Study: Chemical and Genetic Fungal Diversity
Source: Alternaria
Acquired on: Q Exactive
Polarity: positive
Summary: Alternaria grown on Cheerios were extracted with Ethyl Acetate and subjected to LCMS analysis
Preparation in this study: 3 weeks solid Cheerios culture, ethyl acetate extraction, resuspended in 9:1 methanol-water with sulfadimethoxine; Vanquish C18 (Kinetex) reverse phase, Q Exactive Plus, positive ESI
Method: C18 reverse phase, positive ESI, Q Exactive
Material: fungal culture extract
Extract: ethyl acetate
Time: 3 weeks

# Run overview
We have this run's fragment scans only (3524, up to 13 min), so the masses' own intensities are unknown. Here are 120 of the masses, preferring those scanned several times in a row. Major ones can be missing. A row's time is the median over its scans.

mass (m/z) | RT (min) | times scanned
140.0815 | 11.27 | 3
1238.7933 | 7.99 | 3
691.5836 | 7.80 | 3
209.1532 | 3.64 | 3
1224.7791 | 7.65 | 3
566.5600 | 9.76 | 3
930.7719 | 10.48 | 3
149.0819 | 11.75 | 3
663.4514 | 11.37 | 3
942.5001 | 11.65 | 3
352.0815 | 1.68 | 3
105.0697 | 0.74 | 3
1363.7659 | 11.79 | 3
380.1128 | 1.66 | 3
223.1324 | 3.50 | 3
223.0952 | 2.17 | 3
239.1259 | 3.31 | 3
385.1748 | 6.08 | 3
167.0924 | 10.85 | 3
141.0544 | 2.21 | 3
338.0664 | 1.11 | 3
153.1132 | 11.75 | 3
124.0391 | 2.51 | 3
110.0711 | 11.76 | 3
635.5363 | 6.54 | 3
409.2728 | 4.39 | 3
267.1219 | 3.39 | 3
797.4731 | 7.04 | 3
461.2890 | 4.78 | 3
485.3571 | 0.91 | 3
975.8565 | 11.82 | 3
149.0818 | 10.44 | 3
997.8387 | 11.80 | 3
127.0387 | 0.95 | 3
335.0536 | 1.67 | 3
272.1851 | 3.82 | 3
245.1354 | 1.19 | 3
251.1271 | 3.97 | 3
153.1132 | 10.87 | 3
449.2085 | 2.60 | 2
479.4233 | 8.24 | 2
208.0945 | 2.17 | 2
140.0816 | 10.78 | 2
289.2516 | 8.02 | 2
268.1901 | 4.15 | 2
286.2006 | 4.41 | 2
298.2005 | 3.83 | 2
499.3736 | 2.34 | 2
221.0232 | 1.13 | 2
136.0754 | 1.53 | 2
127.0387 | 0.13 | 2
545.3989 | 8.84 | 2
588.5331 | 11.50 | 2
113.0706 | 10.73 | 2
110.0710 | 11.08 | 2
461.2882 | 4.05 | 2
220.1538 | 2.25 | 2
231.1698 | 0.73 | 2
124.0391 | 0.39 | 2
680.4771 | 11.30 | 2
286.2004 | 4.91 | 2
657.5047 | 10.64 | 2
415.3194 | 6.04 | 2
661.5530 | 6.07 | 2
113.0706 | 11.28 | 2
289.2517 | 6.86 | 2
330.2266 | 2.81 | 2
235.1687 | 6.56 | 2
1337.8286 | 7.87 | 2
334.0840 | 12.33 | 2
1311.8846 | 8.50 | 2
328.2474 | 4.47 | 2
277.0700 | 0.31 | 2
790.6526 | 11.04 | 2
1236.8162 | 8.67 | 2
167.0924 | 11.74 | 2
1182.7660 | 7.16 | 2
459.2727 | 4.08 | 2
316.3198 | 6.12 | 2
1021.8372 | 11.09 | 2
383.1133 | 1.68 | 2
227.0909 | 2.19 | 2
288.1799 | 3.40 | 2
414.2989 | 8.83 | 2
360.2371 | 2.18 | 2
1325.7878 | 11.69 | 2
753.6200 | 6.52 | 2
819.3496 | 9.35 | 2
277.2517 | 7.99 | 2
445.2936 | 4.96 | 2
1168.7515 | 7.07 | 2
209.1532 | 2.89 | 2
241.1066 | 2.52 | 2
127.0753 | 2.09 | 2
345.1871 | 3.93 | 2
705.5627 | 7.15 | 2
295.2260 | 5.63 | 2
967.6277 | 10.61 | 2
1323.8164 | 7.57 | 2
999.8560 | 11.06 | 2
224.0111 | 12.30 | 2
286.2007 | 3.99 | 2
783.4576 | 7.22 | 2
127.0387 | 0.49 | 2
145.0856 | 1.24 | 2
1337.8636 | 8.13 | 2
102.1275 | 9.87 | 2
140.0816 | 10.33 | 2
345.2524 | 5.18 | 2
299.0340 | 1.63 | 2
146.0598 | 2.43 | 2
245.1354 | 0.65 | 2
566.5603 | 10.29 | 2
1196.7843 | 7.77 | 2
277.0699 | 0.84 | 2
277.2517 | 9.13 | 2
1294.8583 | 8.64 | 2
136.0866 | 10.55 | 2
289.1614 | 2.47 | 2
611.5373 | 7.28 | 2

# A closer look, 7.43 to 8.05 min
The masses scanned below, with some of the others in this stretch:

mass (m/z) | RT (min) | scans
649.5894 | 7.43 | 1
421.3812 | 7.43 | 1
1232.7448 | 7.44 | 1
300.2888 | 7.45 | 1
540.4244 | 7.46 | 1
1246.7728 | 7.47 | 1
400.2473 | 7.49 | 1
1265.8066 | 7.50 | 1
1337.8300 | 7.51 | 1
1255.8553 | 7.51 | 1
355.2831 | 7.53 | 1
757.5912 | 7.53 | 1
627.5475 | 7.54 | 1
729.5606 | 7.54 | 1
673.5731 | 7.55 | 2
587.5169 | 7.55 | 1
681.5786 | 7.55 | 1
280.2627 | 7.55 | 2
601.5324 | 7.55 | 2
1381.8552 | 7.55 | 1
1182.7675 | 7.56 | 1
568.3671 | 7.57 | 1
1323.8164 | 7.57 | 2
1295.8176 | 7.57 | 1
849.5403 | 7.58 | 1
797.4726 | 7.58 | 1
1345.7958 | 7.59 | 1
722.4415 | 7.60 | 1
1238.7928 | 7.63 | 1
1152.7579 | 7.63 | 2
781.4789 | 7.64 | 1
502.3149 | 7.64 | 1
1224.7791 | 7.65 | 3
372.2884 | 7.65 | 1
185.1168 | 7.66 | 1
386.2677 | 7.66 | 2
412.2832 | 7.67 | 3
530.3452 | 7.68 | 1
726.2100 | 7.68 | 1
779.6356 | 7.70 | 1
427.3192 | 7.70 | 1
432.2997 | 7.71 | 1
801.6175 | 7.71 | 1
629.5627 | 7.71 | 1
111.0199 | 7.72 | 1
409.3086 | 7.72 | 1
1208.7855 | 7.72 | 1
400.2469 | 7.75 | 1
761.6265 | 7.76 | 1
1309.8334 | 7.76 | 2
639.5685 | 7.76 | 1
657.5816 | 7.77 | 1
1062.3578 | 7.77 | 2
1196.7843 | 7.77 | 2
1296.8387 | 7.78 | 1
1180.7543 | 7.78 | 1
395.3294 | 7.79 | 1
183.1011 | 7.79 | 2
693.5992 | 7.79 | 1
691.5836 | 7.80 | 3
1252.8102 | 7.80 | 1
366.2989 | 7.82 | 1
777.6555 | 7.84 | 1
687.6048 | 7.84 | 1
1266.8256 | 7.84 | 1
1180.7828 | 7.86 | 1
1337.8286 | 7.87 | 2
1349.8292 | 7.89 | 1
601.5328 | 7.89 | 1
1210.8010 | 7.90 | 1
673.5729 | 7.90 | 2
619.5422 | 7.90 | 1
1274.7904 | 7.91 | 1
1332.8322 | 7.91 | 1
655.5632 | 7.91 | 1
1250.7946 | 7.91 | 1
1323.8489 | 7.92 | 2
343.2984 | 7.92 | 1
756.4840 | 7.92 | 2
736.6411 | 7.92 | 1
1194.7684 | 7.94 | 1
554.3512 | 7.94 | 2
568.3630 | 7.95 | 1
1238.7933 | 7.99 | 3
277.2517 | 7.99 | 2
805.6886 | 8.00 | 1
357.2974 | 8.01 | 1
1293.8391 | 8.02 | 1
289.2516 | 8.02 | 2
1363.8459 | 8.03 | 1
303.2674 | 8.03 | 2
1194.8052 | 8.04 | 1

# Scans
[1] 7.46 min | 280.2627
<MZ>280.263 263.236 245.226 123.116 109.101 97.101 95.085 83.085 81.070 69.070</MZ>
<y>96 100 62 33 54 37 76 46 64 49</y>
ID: A weak lead: FA 18:2 amide, C18H33NO, [M+H]+.
Peak formulas, by exact mass: 280.263 = C18H34NO+ (precursor) | 263.236 = C18H31O+ (NH3 lost) | 245.226 = C18H29+ (H2O + NH3 lost) | 109.101 = C8H13+ (C10H21NO lost) | 97.101 = C7H13+ (C11H21NO lost) | 95.085 = C7H11+ (C11H23NO lost) | 83.085 = C6H11+ (C12H23NO lost) | 81.070 = C6H9+ (C12H25NO lost) | 69.070 = C5H9+

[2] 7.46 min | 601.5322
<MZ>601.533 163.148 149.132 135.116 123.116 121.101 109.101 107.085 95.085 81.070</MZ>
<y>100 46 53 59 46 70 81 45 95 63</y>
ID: Formula candidates: C43H69O+, score 0.86. The first would be C43H68O as [M+H]+. Under C43H69O+: fragment formulas: 163.148 C12H19+, 149.132 C11H17+, 135.116 C10H15+, 109.101 C8H13+, 107.085 C8H11+, 95.085 C7H11+, 81.070 C6H9+.

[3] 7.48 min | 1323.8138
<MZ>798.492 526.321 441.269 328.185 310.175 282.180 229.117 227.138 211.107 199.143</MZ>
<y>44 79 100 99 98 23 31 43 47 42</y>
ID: Not annotated.

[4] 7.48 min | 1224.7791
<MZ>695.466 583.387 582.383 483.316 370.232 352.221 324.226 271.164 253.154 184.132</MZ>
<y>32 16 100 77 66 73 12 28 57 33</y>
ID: No annotation.

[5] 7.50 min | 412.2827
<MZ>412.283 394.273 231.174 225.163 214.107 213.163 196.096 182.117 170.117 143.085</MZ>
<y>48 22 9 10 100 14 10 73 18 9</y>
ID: The ion is C26H38NO3+. Likely class: Prenol lipids.
Peak formulas, by exact mass: 412.283 = C26H38NO3+ (precursor) | 394.273 = C26H36NO2+ (H2O lost) | 231.174 = C16H23O+ (C10H15NO2 lost) | 225.163 = C17H21+ (C9H17NO3 lost) | 213.163 = C16H21+ (C10H17NO3 lost) | 196.096 = C10H14NO3+ | 182.117 = C10H16NO2+ | 170.117 = C9H16NO2+ | 143.085 = C11H11+

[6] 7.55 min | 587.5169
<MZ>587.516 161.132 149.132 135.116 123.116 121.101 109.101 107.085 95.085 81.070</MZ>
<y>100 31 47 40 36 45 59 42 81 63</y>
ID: Formula candidates: C42H67O+, score 0.88. The first would be C42H66O as [M+H]+. Under C42H67O+: assigned ions: 161.132 C12H17+, 149.132 C11H17+, 135.116 C10H15+, 109.101 C8H13+, 107.085 C8H11+, 95.085 C7H11+, 81.070 C6H9+.

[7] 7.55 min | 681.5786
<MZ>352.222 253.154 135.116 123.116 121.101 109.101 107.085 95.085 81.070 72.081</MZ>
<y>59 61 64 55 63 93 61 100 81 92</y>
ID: Fragments with one fitting formula: 135.116 C10H15+, 109.101 C8H13+, 107.085 C8H11+, 95.085 C7H11+, 81.070 C6H9+, 72.081 C4H10N+.

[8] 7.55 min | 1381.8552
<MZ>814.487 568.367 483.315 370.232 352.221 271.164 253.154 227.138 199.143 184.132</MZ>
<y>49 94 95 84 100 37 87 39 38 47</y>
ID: No confident match or formula.

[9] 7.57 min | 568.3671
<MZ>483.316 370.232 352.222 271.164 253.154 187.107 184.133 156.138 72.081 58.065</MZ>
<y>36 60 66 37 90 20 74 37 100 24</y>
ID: Fragments with one fitting formula: 156.138 C9H18NO+, 72.081 C4H10N+, 58.065 C3H8N+.

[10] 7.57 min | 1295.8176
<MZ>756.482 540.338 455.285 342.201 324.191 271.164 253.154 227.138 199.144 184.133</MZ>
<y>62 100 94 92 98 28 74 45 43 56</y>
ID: Unassigned.

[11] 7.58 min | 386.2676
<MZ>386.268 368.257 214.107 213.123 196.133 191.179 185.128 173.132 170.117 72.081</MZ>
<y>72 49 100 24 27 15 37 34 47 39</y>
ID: C24H36NO3+; most likely C24H35NO3 as [M+H]+. No structure assigned.
Peak formulas, by exact mass: 386.268 = C24H36NO3+ (precursor) | 368.257 = C24H34NO2+ (H2O lost) | 196.133 = C11H18NO2+ (C13H18O lost) | 191.179 = C14H23+ (C10H13NO3 lost) | 173.132 = C13H17+ | 170.117 = C9H16NO2+ | 72.081 = C4H10N+

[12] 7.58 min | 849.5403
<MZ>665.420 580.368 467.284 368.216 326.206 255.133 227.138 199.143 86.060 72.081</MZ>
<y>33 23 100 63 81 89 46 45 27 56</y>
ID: Fragments with one fitting formula: 86.060 C4H8NO+, 72.081 C4H10N+.

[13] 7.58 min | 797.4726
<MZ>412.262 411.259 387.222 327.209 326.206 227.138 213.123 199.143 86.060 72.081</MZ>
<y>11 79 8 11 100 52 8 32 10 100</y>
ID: Fragments with one fitting formula: 86.060 C4H8NO+, 72.081 C4H10N+.

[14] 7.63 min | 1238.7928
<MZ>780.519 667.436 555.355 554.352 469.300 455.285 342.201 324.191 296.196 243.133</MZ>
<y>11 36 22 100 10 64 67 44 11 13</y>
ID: No annotation.

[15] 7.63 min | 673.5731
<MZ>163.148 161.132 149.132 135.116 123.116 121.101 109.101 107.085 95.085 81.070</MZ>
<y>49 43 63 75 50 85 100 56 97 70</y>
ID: Formula candidates: C43H77O5+, score 0.58. The first would be C43H76O5 as [M+H]+. Under C43H77O5+: assigned ions: 163.148 C12H19+, 161.132 C12H17+, 149.132 C11H17+, 135.116 C10H15+, 109.101 C8H13+, 107.085 C8H11+, 95.085 C7H11+, 81.070 C6H9+.

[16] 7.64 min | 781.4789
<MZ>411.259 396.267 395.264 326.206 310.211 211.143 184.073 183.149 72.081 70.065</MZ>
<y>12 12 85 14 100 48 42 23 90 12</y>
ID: Fragments with one fitting formula: 72.081 C4H10N+, 70.065 C4H8N+.

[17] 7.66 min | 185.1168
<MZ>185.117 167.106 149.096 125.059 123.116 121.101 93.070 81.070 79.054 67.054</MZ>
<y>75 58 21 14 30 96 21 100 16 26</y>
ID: C10H17O3+; most likely C10H16O3 as [M+H]+. No structure assigned.
Peak formulas, by exact mass: 185.117 = C10H17O3+ (precursor) | 167.106 = C10H15O2+ (H2O lost) | 149.096 = C10H13O+ (2 H2O lost) | 125.059 = C7H9O2+ (C3H8O lost) | 93.070 = C7H9+ (C3H8O3 lost) | 81.070 = C6H9+ (C4H8O3 lost) | 79.054 = C6H7+ (C4H10O3 lost) | 67.054 = C5H7+ (C5H10O3 lost)

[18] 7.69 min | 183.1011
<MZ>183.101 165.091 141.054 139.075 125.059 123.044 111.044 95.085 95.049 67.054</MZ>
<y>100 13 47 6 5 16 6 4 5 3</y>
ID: C10H15O3+; most likely C10H14O3 as [M+H]+. No structure assigned.
Peak formulas, by exact mass: 183.101 = C10H15O3+ (precursor) | 165.091 = C10H13O2+ (H2O lost) | 141.054 = C7H9O3+ (C3H6 lost) | 139.075 = C8H11O2+ (C2H4O lost) | 125.059 = C7H9O2+ (C3H6O lost) | 123.044 = C7H7O2+ (C3H8O lost) | 111.044 = C6H7O2+ (C4H8O lost) | 95.085 = C7H11+ (C3H4O3 lost) | 95.049 = C6H7O+ (C4H8O2 lost) | 67.054 = C5H7+ (C5H8O3 lost)

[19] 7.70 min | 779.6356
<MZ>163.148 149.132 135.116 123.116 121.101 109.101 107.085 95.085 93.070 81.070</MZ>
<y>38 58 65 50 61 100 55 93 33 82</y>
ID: Fragments with one fitting formula: 163.148 C12H19+, 149.132 C11H17+, 135.116 C10H15+, 109.101 C8H13+, 107.085 C8H11+, 95.085 C7H11+, 93.070 C7H9+, 81.070 C6H9+.

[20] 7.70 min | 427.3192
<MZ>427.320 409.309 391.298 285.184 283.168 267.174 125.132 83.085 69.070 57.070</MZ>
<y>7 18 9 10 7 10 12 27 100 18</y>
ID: C28H43O3+; most likely C28H42O3 as [M+H]+. No structure assigned. Likely class: Steroids and steroid derivatives.
Structure candidates for C28H42O3 [M+H]+, most likely first: 5,8-Epidioxyergosta-6,9(11),22-trien-3-ol, CC(C)C(C)C=CC(C)C1CCC2C34C=CC5(CC(O)CCC5(C)C3=CCC12C)OO4, p=0.07 | CC(C)C(C)C=CC(C)C1CCC2C3C(=O)C4OC45CC(O)CCC5(C)C3=CCC12C, p=0.06 | other, p=0.87
Peak formulas, by exact mass: 427.320 = C28H43O3+ (precursor) | 409.309 = C28H41O2+ (H2O lost) | 391.298 = C28H39O+ (2 H2O lost) | 285.184 = C19H25O2+ (C9H18O lost) | 283.168 = C19H23O2+ (C9H20O lost) | 267.174 = C19H23O+ (C9H20O2 lost) | 125.132 = C9H17+ | 83.085 = C6H11+ | 69.070 = C5H9+ | 57.070 = C4H9+

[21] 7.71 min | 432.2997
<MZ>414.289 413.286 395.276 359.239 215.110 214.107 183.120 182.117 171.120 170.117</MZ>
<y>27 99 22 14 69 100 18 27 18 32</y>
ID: Fragments with one fitting formula: 170.117 C9H16NO2+.

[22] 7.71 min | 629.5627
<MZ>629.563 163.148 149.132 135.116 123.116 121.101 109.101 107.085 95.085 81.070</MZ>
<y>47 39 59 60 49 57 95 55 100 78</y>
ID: Formula candidates: C45H73O+, score 0.83. The first would be C45H72O as [M+H]+. Under C45H73O+: assigned product ions: 163.148 C12H19+, 149.132 C11H17+, 135.116 C10H15+, 109.101 C8H13+, 107.085 C8H11+, 95.085 C7H11+, 81.070 C6H9+.

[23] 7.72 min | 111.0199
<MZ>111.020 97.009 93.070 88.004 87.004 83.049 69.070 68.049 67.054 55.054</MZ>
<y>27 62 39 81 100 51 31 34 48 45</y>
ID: Unknown.

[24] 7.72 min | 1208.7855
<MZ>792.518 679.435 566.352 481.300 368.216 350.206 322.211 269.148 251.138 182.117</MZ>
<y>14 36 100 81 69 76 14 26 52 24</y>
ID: Not annotated.

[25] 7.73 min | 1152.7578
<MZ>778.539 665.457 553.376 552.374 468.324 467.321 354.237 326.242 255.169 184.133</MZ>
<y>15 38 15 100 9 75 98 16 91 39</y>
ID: Unknown.

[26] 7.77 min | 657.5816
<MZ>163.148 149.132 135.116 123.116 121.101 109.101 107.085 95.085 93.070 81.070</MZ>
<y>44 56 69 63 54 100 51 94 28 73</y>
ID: Fragments with one fitting formula: 163.148 C12H19+, 149.132 C11H17+, 135.116 C10H15+, 109.101 C8H13+, 107.085 C8H11+, 95.085 C7H11+, 93.070 C7H9+, 81.070 C6H9+.

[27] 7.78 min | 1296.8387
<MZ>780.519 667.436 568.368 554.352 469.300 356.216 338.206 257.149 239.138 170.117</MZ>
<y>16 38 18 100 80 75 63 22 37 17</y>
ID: Fragments with one fitting formula: 170.117 C9H16NO2+.

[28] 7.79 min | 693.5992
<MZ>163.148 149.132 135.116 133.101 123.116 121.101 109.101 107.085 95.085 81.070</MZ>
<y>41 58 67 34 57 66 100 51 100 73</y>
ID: Formula candidates: C43H81O6+, score 0.58. The first would be C43H80O6 as [M+H]+. Under C43H81O6+: assigned product ions: 163.148 C12H19+, 149.132 C11H17+, 135.116 C10H15+, 133.101 C10H13+, 109.101 C8H13+, 107.085 C8H11+, 95.085 C7H11+, 81.070 C6H9+.

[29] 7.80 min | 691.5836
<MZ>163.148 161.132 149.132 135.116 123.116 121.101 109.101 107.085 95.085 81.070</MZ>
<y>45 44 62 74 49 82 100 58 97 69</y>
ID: Formula candidates: C43H79O6+, score 0.57. The first would be C43H78O6 as [M+H]+. Under C43H79O6+: assigned product ions: 163.148 C12H19+, 161.132 C12H17+, 149.132 C11H17+, 135.116 C10H15+, 109.101 C8H13+, 107.085 C8H11+, 95.085 C7H11+, 81.070 C6H9+. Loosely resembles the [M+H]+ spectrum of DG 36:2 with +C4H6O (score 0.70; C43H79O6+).

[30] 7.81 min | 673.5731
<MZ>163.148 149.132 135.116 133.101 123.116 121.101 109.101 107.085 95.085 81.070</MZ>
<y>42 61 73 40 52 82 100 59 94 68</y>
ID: Formula candidates: C43H77O5+, score 0.58. The first would be C43H76O5 as [M+H]+. Under C43H77O5+: fragment formulas: 163.148 C12H19+, 149.132 C11H17+, 135.116 C10H15+, 133.101 C10H13+, 109.101 C8H13+, 107.085 C8H11+, 95.085 C7H11+, 81.070 C6H9+.

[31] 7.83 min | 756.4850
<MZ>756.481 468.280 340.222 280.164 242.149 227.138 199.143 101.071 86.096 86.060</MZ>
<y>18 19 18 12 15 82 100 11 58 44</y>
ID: C36H66N7O10+; most likely C36H65N7O10 as [M+H]+. No structure assigned.
Peak formulas, by exact mass: 756.481 = C36H66N7O10+ (precursor) | 340.222 = C17H30N3O4+ | 280.164 = C14H22N3O3+ | 242.149 = C11H20N3O3+ | 227.138 = C11H19N2O3+ | 199.143 = C10H19N2O2+ | 101.071 = C4H9N2O+ | 86.096 = C5H12N+ | 86.060 = C4H8NO+

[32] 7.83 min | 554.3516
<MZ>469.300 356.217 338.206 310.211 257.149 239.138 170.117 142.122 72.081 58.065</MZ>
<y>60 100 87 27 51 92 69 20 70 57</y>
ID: Fragments with one fitting formula: 170.117 C9H16NO2+, 142.122 C8H16NO+, 72.081 C4H10N+, 58.065 C3H8N+.

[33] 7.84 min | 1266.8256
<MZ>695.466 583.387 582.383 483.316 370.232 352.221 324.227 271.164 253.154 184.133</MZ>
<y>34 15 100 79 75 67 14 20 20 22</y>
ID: Unknown.

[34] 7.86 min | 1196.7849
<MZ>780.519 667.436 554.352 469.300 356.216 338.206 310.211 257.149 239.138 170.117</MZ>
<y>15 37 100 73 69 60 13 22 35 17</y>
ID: Fragments with one fitting formula: 170.117 C9H16NO2+.

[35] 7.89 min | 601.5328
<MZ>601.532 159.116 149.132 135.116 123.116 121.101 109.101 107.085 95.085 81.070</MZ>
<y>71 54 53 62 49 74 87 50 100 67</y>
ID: Formula candidates: C43H69O+, score 0.89. The first would be C43H68O as [M+H]+. Under C43H69O+: peaks explained: 159.116 C12H15+, 149.132 C11H17+, 135.116 C10H15+, 109.101 C8H13+, 107.085 C8H11+, 95.085 C7H11+, 81.070 C6H9+.

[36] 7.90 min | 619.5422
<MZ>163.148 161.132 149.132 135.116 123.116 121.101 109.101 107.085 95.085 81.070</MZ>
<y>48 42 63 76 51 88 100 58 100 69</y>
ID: The ion is best explained as C43H71O2+.
Peak formulas, by exact mass: 163.148 = C12H19+ | 161.132 = C12H17+ | 149.132 = C11H17+ | 135.116 = C10H15+ | 109.101 = C8H13+ | 107.085 = C8H11+ | 95.085 = C7H11+ | 81.070 = C6H9+

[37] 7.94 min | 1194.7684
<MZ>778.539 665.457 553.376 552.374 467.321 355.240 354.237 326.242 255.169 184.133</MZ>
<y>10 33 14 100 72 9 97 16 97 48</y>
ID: Unassigned.

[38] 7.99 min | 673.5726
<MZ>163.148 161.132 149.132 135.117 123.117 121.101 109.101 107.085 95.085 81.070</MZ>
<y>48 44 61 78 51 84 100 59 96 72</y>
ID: Fragments with one fitting formula: 163.148 C12H19+, 161.132 C12H17+, 149.132 C11H17+, 135.117 C10H15+, 109.101 C8H13+, 107.085 C8H11+, 95.085 C7H11+, 81.070 C6H9+. Formula candidates: C43H77O5+, score 0.46.

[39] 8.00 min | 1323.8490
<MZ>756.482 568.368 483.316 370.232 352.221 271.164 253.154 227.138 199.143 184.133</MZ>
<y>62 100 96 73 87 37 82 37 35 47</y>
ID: No confident match or formula.

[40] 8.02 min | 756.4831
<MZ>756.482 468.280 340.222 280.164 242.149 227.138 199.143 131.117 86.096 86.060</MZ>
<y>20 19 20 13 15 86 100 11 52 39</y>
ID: C36H66N7O10+; most likely C36H65N7O10 as [M+H]+. No structure assigned.
Peak formulas, by exact mass: 756.482 = C36H66N7O10+ (precursor) | 340.222 = C17H30N3O4+ | 280.164 = C14H22N3O3+ | 242.149 = C11H20N3O3+ | 227.138 = C11H19N2O3+ | 199.143 = C10H19N2O2+ | 131.117 = C6H15N2O+ | 86.096 = C5H12N+ | 86.060 = C4H8NO+

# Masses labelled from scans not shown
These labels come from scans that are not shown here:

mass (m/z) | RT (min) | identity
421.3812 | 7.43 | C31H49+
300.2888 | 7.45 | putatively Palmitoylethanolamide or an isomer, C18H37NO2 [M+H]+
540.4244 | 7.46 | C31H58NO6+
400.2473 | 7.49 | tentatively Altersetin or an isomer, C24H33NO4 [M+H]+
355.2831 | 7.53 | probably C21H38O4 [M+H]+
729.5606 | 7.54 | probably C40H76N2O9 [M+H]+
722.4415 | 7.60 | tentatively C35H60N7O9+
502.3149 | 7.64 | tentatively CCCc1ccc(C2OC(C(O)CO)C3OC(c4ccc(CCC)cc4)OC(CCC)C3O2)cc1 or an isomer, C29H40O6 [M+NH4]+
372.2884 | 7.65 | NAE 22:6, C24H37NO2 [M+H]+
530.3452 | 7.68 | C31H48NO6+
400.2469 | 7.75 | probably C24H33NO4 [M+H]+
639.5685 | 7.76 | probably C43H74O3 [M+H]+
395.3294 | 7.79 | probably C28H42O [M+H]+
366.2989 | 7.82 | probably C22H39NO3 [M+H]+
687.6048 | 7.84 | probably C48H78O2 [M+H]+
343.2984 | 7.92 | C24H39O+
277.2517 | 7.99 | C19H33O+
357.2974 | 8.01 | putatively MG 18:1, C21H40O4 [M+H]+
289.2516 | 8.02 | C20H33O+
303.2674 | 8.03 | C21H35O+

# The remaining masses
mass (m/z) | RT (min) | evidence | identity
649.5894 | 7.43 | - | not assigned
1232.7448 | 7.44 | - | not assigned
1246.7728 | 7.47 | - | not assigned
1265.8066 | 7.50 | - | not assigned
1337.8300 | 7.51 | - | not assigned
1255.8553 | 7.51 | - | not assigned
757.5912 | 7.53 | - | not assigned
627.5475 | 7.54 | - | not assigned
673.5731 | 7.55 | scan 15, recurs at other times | not assigned (perhaps background, or a peak's tail)
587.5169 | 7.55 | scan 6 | not assigned
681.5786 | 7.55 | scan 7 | not assigned
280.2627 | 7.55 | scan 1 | tentatively FA 18:2 amide, C18H33NO [M+H]+
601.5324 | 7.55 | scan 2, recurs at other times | not assigned (perhaps background, or a peak's tail)
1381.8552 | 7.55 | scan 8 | not assigned
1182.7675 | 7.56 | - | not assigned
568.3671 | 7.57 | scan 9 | not assigned
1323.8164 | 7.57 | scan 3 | not assigned
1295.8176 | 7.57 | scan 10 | not assigned
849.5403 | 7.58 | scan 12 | not assigned
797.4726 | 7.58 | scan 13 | not assigned
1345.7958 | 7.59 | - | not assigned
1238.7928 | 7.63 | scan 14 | not assigned
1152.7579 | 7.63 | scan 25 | not assigned
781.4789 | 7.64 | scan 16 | not assigned
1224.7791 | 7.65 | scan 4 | not assigned
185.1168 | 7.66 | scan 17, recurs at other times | probably C10H16O3 [M+H]+ (perhaps background, or a peak's tail)
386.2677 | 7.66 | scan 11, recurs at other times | probably C24H35NO3 [M+H]+ (perhaps background, or a peak's tail)
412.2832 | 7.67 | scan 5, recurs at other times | C26H38NO3+ (perhaps background, or a peak's tail)
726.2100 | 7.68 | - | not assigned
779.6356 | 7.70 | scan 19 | not assigned
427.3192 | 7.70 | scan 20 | probably C28H42O3 [M+H]+
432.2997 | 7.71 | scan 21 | not assigned
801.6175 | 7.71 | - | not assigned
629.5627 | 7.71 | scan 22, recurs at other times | not assigned (perhaps background, or a peak's tail)
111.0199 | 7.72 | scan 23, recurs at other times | not assigned (perhaps background, or a peak's tail)
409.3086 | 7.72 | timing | probably [M+H-H2O]+ of the molecule that gives 427.3192 (C28H42O3)
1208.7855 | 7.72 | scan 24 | not assigned
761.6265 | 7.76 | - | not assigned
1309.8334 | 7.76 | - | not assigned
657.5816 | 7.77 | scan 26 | not assigned
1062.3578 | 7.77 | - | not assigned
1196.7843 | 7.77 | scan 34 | not assigned
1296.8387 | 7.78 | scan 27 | not assigned
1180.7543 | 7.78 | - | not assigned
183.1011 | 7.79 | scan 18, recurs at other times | probably C10H14O3 [M+H]+ (perhaps background, or a peak's tail)
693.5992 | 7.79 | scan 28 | not assigned
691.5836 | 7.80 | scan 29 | not assigned
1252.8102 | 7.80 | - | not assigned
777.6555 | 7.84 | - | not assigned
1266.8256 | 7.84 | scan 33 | not assigned
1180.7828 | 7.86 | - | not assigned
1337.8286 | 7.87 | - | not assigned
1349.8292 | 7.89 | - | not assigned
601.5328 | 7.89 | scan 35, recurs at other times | not assigned (perhaps background, or a peak's tail)
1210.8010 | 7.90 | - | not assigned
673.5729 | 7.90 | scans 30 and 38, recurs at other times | not assigned (perhaps background, or a peak's tail)
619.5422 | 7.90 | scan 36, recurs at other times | C43H71O2+ (perhaps background, or a peak's tail)
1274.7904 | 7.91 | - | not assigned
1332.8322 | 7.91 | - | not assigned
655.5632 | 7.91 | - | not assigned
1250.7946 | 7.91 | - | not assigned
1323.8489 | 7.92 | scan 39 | not assigned
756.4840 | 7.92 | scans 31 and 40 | probably C36H65N7O10 [M+H]+
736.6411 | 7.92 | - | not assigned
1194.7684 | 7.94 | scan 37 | not assigned
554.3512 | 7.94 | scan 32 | not assigned
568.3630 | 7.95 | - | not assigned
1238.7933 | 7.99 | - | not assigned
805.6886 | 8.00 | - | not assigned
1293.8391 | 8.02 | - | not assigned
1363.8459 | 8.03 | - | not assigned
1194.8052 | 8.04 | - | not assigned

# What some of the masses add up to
- At 7.70 min, 2 masses probably come from one molecule, C28H42O3: 427.3192 [M+H]+ and 409.3086 [M+H-H2O]+.